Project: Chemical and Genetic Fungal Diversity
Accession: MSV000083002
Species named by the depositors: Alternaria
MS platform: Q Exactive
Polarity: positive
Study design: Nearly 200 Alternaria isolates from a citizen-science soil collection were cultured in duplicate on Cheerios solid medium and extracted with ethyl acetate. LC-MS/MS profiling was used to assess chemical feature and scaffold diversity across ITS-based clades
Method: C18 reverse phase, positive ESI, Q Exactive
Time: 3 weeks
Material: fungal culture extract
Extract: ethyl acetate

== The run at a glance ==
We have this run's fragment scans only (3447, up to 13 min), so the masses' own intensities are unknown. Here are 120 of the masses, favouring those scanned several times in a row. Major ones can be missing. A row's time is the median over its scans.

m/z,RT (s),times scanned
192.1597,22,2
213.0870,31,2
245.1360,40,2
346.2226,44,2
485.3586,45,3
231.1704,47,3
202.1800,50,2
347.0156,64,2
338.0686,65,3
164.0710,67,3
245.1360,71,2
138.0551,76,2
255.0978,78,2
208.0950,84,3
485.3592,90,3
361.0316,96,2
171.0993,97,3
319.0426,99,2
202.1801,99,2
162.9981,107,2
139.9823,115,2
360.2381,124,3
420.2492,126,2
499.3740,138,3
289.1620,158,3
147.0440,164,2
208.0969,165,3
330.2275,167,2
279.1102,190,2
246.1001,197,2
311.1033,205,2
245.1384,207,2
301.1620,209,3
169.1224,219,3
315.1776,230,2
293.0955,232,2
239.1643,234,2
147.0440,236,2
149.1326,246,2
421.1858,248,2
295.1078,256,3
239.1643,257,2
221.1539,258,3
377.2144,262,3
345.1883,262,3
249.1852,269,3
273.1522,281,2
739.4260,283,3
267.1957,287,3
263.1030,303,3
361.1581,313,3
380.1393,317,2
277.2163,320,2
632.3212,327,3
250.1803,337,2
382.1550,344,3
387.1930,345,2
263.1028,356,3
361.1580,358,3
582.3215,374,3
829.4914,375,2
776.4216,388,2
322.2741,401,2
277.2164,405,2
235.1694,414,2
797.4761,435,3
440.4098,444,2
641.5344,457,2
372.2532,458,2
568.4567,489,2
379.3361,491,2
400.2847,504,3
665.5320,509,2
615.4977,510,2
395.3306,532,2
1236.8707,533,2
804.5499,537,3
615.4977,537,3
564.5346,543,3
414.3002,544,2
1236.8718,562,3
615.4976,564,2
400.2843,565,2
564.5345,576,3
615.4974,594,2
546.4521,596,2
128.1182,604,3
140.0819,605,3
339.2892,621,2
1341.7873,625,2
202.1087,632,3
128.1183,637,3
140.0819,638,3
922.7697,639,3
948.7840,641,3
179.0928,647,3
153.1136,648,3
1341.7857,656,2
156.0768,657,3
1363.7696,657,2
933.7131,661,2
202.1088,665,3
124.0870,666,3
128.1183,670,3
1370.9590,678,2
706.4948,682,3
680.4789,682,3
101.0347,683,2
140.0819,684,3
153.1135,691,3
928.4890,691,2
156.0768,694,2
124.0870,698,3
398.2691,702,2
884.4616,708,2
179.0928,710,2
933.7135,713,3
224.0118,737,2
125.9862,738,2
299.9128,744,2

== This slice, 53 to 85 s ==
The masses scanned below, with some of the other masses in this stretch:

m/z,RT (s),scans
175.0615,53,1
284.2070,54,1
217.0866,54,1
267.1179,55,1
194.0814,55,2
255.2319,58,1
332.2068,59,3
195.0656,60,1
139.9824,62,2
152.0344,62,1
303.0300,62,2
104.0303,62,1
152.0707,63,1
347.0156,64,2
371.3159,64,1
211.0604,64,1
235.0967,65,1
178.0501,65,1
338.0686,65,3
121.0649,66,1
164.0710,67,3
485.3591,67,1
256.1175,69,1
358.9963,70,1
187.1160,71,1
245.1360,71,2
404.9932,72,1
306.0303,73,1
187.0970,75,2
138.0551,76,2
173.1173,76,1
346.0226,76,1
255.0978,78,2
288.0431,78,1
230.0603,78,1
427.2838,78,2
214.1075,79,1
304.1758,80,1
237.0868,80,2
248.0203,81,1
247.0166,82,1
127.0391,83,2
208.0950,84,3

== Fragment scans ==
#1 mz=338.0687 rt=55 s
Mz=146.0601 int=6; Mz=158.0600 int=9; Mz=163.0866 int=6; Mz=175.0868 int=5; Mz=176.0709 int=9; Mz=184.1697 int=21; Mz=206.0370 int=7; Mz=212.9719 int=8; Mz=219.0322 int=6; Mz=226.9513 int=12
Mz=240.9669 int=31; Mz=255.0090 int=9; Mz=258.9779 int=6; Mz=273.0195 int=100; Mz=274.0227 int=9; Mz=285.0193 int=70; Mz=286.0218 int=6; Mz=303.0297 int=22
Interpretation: Likely formula C12H14Cl2N2O4 ([M+NH4]+, ion C12H18Cl2N3O4+). (p = 0.85).
Annotated peaks:
- 146.0601 C9H8NO+
- 158.0600 C10H8NO+
- 163.0866 C9H11N2O+
- 175.0868 C10H11N2O+
- 176.0709 C10H10NO2+
- 206.0370 C11H9ClNO+
- 212.9719 C6H7Cl2O4+
- 219.0322 C11H8ClN2O+
- 255.0090 C11H9Cl2N2O+
- 273.0195 C11H11Cl2N2O2+
- 285.0193 C12H11Cl2N2O2+ (2 H2O + NH3 lost)
- 303.0297 C12H13Cl2N2O3+ (H2O + NH3 lost)
Structure candidates for C12H14Cl2N2O4 [M+NH4]+, most likely first:
- NC(=O)c1ccc(C(O)C(CO)NC(=O)C(Cl)Cl)cc1 (0.18)
- O=CNc1ccc(C(O)C(CO)NC(=O)C(Cl)Cl)cc1 (in silico) (0.12)
- none of these (0.70)

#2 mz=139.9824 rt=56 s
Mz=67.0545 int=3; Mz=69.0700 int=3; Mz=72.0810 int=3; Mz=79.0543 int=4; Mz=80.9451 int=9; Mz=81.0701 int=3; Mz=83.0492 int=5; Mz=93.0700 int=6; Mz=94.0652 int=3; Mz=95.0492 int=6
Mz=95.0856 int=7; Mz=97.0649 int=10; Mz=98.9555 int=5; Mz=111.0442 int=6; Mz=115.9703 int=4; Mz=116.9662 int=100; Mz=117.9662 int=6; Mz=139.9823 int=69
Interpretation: Not annotated.

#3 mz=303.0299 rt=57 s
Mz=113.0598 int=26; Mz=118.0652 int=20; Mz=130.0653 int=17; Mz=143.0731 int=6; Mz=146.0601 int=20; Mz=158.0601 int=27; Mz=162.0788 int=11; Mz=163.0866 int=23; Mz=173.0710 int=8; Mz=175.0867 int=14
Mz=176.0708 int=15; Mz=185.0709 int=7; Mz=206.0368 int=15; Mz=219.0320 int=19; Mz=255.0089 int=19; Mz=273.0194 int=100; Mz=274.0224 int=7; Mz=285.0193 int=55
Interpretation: Likely formula C12H12Cl2N2O3 ([M+H]+, ion C12H13Cl2N2O3+). (p = 0.92).
Annotated peaks:
- 113.0598 C6H9O2+
- 118.0652 C8H8N+
- 130.0653 C9H8N+
- 146.0601 C9H8NO+
- 158.0601 C10H8NO+
- 162.0788 C9H10N2O+•
- 163.0866 C9H11N2O+
- 173.0710 C10H9N2O+
- 175.0867 C10H11N2O+
- 176.0708 C10H10NO2+
- 185.0709 C11H9N2O+
- 206.0368 C11H9ClNO+ (CH4ClNO2 lost)
- 219.0320 C11H8ClN2O+
- 255.0089 C11H9Cl2N2O+ (CH4O2 lost)
- 273.0194 C11H11Cl2N2O2+ (CH2O lost)
- 285.0193 C12H11Cl2N2O2+ (H2O lost)

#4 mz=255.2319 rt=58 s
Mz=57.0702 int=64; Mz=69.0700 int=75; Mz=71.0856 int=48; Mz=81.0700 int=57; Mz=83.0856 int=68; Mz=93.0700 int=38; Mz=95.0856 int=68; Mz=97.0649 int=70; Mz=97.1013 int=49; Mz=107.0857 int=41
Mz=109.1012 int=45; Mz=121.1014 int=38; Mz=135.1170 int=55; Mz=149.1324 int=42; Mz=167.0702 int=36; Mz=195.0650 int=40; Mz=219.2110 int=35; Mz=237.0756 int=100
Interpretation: Neutral losses: 2 H2O to 219.2110. Low-mass fragments fit 109.1012 C8H13+, 97.1013 C7H13+, 97.0649 C6H9O+, 95.0856 C7H11+, 83.0856 C6H11+, 81.0700 C6H9+, 71.0856 C5H11+, 69.0700 C5H9+, 57.0702 C4H9+.

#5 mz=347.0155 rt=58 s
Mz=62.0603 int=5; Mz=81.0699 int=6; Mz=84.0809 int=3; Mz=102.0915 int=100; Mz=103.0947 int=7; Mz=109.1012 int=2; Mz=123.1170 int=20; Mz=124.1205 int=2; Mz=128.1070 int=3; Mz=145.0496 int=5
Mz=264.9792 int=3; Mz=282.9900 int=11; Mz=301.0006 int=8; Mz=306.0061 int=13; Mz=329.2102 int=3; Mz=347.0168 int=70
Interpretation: Low-mass fragments fit 145.0496 C6H9O4+, 123.1170 C9H15+, 102.0915 C5H12NO+, 81.0699 C6H9+, 62.0603 C2H8NO+.

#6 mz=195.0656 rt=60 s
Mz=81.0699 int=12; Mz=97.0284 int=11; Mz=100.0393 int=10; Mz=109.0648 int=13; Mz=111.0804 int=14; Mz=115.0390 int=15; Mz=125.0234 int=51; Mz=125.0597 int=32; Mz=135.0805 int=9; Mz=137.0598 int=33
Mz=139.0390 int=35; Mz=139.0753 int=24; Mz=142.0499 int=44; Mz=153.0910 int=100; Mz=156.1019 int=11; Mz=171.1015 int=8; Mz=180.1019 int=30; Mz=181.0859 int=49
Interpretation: Likely formula C10H10O4 ([M+H]+, ion C10H11O4+). (p = 0.80).
Annotated peaks:
- 81.0699 C6H9+
- 97.0284 C5H5O2+ (C5H6O2 lost)
- 109.0648 C7H9O+ (C3H2O3 lost)
- 111.0804 C7H11O+ (C3O3 lost)
- 115.0390 C5H7O3+ (C5H4O lost)
- 125.0234 C6H5O3+ (C4H6O lost)
- 125.0597 C7H9O2+ (C3H2O2 lost)
- 137.0598 C8H9O2+ (C2H2O2 lost)
- 139.0390 C7H7O3+ (C3H4O lost)
- 139.0753 C8H11O2+ (C2O2 lost)

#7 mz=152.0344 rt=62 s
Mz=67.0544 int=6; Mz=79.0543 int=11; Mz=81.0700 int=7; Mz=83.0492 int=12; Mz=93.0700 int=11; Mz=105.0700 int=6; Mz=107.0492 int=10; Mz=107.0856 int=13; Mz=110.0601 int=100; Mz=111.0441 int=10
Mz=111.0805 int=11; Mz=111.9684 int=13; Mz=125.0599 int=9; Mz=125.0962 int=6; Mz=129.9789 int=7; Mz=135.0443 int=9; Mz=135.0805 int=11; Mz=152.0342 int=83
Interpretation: Composition C7H6NO3+; not identified further. This ion alone may not settle the call. Much of the strong signal is not assigned to this ion.

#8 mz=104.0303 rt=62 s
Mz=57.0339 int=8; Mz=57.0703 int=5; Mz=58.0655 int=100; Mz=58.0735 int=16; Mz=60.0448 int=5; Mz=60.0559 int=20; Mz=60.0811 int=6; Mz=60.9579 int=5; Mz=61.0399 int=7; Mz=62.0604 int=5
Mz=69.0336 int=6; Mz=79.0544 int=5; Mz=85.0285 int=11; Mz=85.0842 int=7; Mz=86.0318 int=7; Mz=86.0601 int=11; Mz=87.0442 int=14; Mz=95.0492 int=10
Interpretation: Low-mass fragments fit 57.0339 C3H5O+.

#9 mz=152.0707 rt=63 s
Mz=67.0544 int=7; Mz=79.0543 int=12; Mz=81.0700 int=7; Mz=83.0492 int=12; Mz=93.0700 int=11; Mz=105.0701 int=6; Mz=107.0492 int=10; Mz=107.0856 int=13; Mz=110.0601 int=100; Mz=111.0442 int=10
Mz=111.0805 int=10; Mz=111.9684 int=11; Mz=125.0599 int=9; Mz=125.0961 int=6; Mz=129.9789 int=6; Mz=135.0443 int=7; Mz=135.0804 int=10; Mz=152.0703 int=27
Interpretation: [M+H]+ of C8H9NO2; best candidate, uncertain: Acetaminophen, CC(=O)Nc1ccc(O)cc1. (p = 0.50).
Annotated peaks:
- 67.0544 C5H7+ (C3H3NO2 lost)
- 79.0543 C6H7+ (C2H3NO2 lost)
- 81.0700 C6H9+ (C2HNO2 lost)
- 83.0492 C5H7O+ (C3H3NO lost)
- 93.0700 C7H9+ (CHNO2 lost)
- 107.0492 C7H7O+ (CH3NO lost)
- 110.0601 C6H8NO+ (C2H2O lost)
- 111.0442 C6H7O2+ (C2H3N lost)
- 125.0599 C7H9O2+ (HCN lost)
- 135.0443 C8H7O2+ (NH3 lost)
- 152.0703 precursor
Structure candidates for C8H9NO2 [M+H]+, most likely first:
- Acetaminophen, CC(=O)Nc1ccc(O)cc1 (0.50)
- 3-Acetamidophenol, CC(=O)Nc1cccc(O)c1 (0.13)
- N-(6-oxocyclohexa-1,4-dien-1-yl)acetamide, CC(=O)NC1=CCC=CC1=O (0.03)
- none of these (0.34)

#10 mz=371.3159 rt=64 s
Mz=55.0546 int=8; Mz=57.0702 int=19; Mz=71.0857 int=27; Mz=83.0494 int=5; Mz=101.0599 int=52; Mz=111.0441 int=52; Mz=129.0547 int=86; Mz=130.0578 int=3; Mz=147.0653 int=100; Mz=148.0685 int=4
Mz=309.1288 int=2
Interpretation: Level 2: Di(2-ethylhexyl) adipate | C22H42O4 | [M+H]+ | CCCCC(CC)COC(=O)CCCCC(=O)OCC(CC)CCCC.
Annotated peaks:
- 55.0546 C4H7+
- 57.0702 C4H9+
- 71.0857 C5H11+
- 83.0494 C5H7O+
- 101.0599 C5H9O2+
- 111.0441 C6H7O2+
- 129.0547 C6H9O3+
- 147.0653 C6H11O4+

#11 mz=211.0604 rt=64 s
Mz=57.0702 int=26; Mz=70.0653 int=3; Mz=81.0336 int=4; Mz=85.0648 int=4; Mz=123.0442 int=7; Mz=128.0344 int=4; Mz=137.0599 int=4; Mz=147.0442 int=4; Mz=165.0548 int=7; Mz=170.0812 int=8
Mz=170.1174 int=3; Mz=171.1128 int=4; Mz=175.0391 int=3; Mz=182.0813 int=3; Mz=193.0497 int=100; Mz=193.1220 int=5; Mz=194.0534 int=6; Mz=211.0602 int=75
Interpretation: Composition C10H11O5+; not identified further. (p = 1.00).
Annotated peaks:
- 81.0336 C5H5O+
- 123.0442 C7H7O2+ (C3H4O3 lost)
- 137.0599 C8H9O2+ (C2H2O3 lost)
- 147.0442 C9H7O2+ (CH2O2 + H2O lost)
- 165.0548 C9H9O3+ (CH2O2 lost)
- 193.0497 C10H9O4+ (H2O lost)
- 211.0602 precursor

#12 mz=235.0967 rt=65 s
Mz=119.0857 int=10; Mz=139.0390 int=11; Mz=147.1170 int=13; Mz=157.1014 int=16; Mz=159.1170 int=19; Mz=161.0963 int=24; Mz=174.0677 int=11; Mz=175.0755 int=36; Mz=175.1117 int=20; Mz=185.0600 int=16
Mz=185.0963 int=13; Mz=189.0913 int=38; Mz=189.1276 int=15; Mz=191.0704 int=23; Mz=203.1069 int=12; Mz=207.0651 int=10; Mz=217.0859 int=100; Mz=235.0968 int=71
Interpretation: Composition C13H15O4+; not identified further. (p = 1.00).
Annotated peaks:
- 119.0857 C9H11+
- 139.0390 C7H7O3+ (C6H8O lost)
- 147.1170 C11H15+ (C2O4 lost)
- 157.1014 C12H13+ (CH2O4 lost)
- 161.0963 C11H13O+ (C2H2O3 lost)
- 174.0677 C11H10O2+•
- 175.0755 C11H11O2+ (C2H4O2 lost)
- 185.0600 C12H9O2+
- 189.0913 C12H13O2+ (CH2O2 lost)
- 191.0704 C11H11O3+ (C2H4O lost)
- 207.0651 C11H11O4+ (C2H4 lost)
- 217.0859 C13H13O3+ (H2O lost)
- 235.0968 precursor

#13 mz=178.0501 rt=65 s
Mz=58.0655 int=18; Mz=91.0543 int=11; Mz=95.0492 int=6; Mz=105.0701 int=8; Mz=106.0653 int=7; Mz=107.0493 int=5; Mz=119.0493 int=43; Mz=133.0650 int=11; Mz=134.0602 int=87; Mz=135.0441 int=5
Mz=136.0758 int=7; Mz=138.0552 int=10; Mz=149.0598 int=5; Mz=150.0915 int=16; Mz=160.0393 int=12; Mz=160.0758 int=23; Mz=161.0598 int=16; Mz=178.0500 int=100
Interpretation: Likely formula C9H7NO3 ([M+H]+, ion C9H8NO3+). (p = 0.82).
Annotated peaks:
- 91.0543 C7H7+ (C2HNO3 lost)
- 95.0492 C6H7O+ (C3HNO2 lost)
- 106.0653 C7H8N+ (C2O3 lost)
- 107.0493 C7H7O+ (C2HNO2 lost)
- 119.0493 C8H7O+ (CHNO2 lost)
- 134.0602 C8H8NO+ (CO2 lost)
- 135.0441 C8H7O2+ (HNCO lost)
- 160.0393 C9H6NO2+ (H2O lost)
- 178.0500 precursor

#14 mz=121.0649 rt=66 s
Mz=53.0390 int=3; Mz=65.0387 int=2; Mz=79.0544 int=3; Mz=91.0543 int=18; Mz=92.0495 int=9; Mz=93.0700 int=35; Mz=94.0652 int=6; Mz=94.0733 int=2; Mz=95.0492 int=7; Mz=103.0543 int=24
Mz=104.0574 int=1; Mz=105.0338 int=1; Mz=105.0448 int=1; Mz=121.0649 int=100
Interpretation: Composition C8H9O+; not identified further. (p = 1.00).
Annotated peaks:
- 53.0390 C4H5+ (C4H4O lost)
- 65.0387 C5H5+ (C3H4O lost)
- 79.0544 C6H7+ (C2H2O lost)
- 91.0543 C7H7+ (CH2O lost)
- 93.0700 C7H9+ (CO lost)
- 95.0492 C6H7O+ (C2H2 lost)
- 103.0543 C8H7+ (H2O lost)
- 121.0649 precursor

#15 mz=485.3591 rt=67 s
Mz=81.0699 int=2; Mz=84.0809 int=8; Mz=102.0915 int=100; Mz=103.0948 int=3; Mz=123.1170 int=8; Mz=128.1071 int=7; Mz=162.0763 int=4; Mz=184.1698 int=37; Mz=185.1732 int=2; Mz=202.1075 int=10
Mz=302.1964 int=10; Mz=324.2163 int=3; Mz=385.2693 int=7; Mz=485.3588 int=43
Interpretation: Likely formula C26H48N2O6 ([M+H]+, ion C26H49N2O6+). (p = 0.97). Likely class: Piperidines.
Annotated peaks:
- 84.0809 C5H10N+
- 102.0915 C5H12NO+
- 123.1170 C9H15+
- 128.1071 C7H14NO+
- 184.1698 C11H22NO+
- 202.1075 C9H16NO4+
- 302.1964 C15H28NO5+
- 385.2693 C20H37N2O5+
- 485.3588 precursor
Structure candidates for C26H48N2O6 [M+H]+, most likely first:
- CC1(C)CC(OC(=O)CCC(=O)OC2CC(C)(C)N(CCO)C(C)(C)C2)CC(C)(C)N1CCO (0.49)
- CCON1C(C)(C)CC(OC(=O)CCC(=O)OC2CC(C)(C)N(OCC)C(C)(C)C2)CC1(C)C (0.05)
- none of these (0.46)

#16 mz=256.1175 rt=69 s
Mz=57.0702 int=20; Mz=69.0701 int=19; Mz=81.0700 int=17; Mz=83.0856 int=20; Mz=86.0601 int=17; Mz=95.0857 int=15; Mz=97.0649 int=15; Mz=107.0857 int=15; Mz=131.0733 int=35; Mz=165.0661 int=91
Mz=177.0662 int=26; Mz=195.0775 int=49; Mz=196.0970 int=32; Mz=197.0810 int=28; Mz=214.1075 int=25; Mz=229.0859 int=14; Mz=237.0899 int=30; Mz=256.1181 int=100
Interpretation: Ion formula probably C12H18NO5+. This scan alone may not settle the call. (p = 0.88).
Annotated peaks:
- 57.0702 C4H9+
- 69.0701 C5H9+
- 81.0700 C6H9+
- 83.0856 C6H11+
- 86.0601 C4H8NO+
- 95.0857 C7H11+
- 97.0649 C6H9O+
- 107.0857 C8H11+
- 131.0733 C9H9N+•
- 196.0970 C10H14NO3+ (C2H4O2 lost)
- 197.0810 C10H13O4+ (C2H5NO lost)
- 214.1075 C10H16NO4+ (C2H2O lost)
- 256.1181 precursor

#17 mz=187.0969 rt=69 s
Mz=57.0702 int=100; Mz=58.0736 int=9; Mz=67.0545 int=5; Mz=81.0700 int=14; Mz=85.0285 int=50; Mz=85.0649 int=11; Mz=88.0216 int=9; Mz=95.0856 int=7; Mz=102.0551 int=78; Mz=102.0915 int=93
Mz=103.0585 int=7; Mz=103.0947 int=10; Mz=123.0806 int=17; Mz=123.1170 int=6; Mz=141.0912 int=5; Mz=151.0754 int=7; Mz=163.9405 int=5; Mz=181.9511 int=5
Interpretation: Ion formula probably C9H15O4+. (p = 0.61).
Annotated peaks:
- 57.0702 C4H9+
- 67.0545 C5H7+
- 81.0700 C6H9+
- 85.0285 C4H5O2+
- 85.0649 C5H9O+
- 95.0856 C7H11+ (C2H4O4 lost)
- 123.0806 C8H11O+ (CH2O2 + H2O lost)
- 141.0912 C8H13O2+ (CH2O2 lost)
- 151.0754 C9H11O2+ (2 H2O lost)

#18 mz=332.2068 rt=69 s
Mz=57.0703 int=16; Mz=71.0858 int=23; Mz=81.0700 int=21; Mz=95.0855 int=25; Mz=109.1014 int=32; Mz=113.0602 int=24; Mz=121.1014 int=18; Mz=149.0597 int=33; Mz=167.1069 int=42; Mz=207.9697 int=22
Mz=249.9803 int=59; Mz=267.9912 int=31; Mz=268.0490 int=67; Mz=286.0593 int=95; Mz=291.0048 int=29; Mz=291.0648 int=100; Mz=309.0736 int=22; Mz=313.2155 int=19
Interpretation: Composition C16H30NO6+; not identified further. This scan alone may not settle the call. Much of the strong signal is not assigned to this ion.

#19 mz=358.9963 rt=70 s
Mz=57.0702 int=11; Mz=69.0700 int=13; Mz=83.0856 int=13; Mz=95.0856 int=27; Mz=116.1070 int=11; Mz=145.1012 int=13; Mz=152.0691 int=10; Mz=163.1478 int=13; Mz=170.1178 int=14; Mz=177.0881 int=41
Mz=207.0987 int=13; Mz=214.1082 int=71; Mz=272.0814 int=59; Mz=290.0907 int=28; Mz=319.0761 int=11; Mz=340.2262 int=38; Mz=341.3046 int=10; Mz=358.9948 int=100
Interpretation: Ion formula probably C12H14Cl2KN2O4+. This ion alone may not settle the call.

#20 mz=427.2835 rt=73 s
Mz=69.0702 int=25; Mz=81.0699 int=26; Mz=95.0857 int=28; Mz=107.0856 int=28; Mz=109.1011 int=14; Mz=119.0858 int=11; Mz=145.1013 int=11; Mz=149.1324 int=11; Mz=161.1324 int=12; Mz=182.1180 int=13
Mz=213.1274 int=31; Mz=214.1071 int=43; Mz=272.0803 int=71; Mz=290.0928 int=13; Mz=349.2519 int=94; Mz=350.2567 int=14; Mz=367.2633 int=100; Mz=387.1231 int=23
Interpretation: Composition C27H39O4+; not identified further. This scan alone may not settle the call. (p = 0.90).
Annotated peaks:
- 69.0702 C5H9+
- 81.0699 C6H9+
- 95.0857 C7H11+
- 107.0856 C8H11+
- 109.1011 C8H13+
- 119.0858 C9H11+
- 145.1013 C11H13+
- 149.1324 C11H17+
- 161.1324 C12H17+
- 213.1274 C15H17O+
- 349.2519 C25H33O+ (C2H6O3 lost)
- 367.2633 C25H35O2+ (C2H4O2 lost)

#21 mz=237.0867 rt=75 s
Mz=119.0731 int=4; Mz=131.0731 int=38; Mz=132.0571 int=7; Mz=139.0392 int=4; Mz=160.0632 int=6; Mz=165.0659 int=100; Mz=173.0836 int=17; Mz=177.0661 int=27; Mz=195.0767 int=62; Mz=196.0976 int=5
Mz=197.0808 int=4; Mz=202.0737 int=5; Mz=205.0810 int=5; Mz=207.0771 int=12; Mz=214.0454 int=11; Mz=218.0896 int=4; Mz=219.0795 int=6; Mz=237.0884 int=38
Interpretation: Ion formula probably C11H13N2O4+. (p = 0.78).
Annotated peaks:
- 131.0731 C9H9N+•
- 165.0659 C8H9N2O2+ (C3H4O2 lost)
- 177.0661 C9H9N2O2+ (C2H4O2 lost)
- 195.0767 C9H11N2O3+ (C2H2O lost)
- 207.0771 C10H11N2O3+ (CH2O lost)
- 237.0884 precursor

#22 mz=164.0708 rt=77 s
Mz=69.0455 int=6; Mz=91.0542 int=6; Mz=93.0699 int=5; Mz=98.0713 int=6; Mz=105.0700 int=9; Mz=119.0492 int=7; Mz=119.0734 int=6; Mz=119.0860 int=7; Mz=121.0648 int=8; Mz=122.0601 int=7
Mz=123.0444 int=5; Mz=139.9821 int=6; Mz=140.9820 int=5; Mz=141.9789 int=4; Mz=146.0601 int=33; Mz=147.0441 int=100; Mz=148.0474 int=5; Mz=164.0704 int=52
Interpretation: Composition C9H10NO2+; not identified further. (p = 0.99).
Annotated peaks:
- 91.0542 C7H7+ (C2H3NO2 lost)
- 93.0699 C7H9+ (C2HNO2 lost)
- 105.0700 C8H9+ (CHNO2 lost)
- 119.0492 C8H7O+ (CH3NO lost)
- 121.0648 C8H9O+ (HNCO lost)
- 122.0601 C7H8NO+ (C2H2O lost)
- 123.0444 C7H7O2+ (C2H3N lost)
- 146.0601 C9H8NO+ (H2O lost)
- 147.0441 C9H7O2+ (NH3 lost)
- 164.0704 precursor
Structure candidates for C9H9NO2 [M+H]+, most likely first:
- 3-(4-hydroxyphenyl)prop-2-enamide, NC(=O)C=Cc1ccc(O)cc1 (0.21)
- none of these (0.79)

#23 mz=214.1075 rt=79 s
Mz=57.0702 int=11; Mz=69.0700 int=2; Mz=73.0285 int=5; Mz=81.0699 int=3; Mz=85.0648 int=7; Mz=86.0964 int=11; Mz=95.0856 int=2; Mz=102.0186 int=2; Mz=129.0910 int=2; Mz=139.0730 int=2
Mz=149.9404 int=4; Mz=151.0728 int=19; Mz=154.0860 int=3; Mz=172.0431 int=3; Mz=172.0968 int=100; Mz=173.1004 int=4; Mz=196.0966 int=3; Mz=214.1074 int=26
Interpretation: Composition C10H16NO4+; not identified further. (p = 1.00).
Annotated peaks:
- 57.0702 C4H9+
- 73.0285 C3H5O2+
- 85.0648 C5H9O+
- 86.0964 C5H12N+
- 172.0968 C8H14NO3+ (C2H2O lost)
- 214.1074 precursor

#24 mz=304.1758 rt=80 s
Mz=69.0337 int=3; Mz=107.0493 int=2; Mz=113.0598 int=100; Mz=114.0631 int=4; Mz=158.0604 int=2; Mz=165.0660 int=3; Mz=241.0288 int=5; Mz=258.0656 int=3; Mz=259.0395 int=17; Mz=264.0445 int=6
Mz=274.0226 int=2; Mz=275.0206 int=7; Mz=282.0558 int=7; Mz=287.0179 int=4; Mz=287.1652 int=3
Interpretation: Composition C14H26NO6+; not identified further. (p = 0.96). Likely class: Carboxylic acids and derivatives.
Annotated peaks:
- 113.0598 C6H9O2+

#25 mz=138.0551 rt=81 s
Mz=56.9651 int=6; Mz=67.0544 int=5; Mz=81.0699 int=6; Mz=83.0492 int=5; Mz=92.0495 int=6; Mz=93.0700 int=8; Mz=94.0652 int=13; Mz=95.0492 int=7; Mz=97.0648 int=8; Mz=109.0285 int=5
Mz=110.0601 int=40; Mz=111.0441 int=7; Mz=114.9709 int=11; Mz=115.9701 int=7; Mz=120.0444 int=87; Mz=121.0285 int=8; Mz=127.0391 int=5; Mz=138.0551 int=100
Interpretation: Composition C7H8NO2+; not identified further. (p = 1.00).
Annotated peaks:
- 67.0544 C5H7+ (C2HNO2 lost)
- 83.0492 C5H7O+ (C2HNO lost)
- 92.0495 C6H6N+ (CH2O2 lost)
- 94.0652 C6H8N+ (CO2 lost)
- 95.0492 C6H7O+ (HNCO lost)
- 109.0285 C6H5O2+ (CH3N lost)
- 110.0601 C6H8NO+ (CO lost)
- 111.0441 C6H7O2+ (HCN lost)
- 120.0444 C7H6NO+ (H2O lost)
- 121.0285 C7H5O2+ (NH3 lost)
- 138.0551 precursor

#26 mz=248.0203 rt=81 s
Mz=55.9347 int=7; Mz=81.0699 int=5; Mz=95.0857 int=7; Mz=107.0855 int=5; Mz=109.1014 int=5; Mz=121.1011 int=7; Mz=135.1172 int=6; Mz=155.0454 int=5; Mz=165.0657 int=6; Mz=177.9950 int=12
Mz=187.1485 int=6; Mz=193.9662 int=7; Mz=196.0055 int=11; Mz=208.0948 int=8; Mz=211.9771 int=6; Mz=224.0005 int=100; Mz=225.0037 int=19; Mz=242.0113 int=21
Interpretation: Unassigned.

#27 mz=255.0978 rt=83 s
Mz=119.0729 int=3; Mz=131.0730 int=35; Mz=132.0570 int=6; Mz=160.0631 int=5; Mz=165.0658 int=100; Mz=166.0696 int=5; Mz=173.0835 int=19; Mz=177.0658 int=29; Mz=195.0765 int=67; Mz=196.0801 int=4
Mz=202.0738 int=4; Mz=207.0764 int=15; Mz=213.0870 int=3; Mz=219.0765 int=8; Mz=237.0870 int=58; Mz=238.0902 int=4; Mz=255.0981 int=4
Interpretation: Composition C11H15N2O5+; not identified further. (p = 1.00). Likely class: Benzene and substituted derivatives.
Annotated peaks:
- 131.0730 C9H9N+•
- 165.0658 C8H9N2O2+ (C3H6O3 lost)
- 177.0658 C9H9N2O2+ (C2H6O3 lost)
- 195.0765 C9H11N2O3+ (C2H4O2 lost)
- 207.0764 C10H11N2O3+ (CH4O2 lost)
- 219.0765 C11H11N2O3+ (2 H2O lost)
- 237.0870 C11H13N2O4+ (H2O lost)
- 255.0981 precursor

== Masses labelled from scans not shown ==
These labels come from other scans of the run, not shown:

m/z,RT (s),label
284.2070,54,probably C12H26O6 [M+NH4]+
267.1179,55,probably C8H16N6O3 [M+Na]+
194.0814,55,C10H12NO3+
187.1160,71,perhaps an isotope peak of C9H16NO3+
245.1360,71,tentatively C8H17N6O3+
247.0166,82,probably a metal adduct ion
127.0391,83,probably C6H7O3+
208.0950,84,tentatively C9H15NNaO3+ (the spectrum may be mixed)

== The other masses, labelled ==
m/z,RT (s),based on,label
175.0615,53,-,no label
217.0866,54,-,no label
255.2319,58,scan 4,no label
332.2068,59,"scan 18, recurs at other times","probably C16H30NO6+ (the spectrum may be mixed) (perhaps background, or a peak's tail)"
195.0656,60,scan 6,probably C10H10O4 [M+H]+
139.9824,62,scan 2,no label
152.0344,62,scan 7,probably C7H6NO3+ (the spectrum may be mixed)
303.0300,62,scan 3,probably C12H12Cl2N2O3 [M+H]+
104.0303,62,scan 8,no label
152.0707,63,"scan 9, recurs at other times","tentatively Acetaminophen, C8H9NO2 [M+H]+ (perhaps background, or a peak's tail)"
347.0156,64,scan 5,no label
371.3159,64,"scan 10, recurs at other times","putatively Di(2-ethylhexyl) adipate, C22H42O4 [M+H]+, usually a lab contaminant (perhaps background, or a peak's tail)"
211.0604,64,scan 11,C10H11O5+
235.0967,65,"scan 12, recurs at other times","C13H15O4+ (perhaps background, or a peak's tail)"
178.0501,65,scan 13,probably C9H7NO3 [M+H]+
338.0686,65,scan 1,probably C12H14Cl2N2O4 [M+NH4]+
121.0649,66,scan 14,C8H9O+
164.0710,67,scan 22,C9H10NO2+
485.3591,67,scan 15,probably C26H48N2O6 [M+H]+
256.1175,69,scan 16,tentatively C12H18NO5+
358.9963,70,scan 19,tentatively C12H14Cl2KN2O4+
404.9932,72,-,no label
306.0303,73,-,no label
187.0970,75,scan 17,tentatively C9H15O4+
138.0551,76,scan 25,C7H8NO2+
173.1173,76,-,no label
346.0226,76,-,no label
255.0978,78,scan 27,C11H15N2O5+
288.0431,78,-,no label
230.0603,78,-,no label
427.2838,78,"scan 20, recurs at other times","probably C27H39O4+ (perhaps background, or a peak's tail)"
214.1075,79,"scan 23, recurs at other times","C10H16NO4+ (perhaps background, or a peak's tail)"
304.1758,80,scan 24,C14H26NO6+
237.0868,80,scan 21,tentatively C11H13N2O4+
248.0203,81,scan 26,no label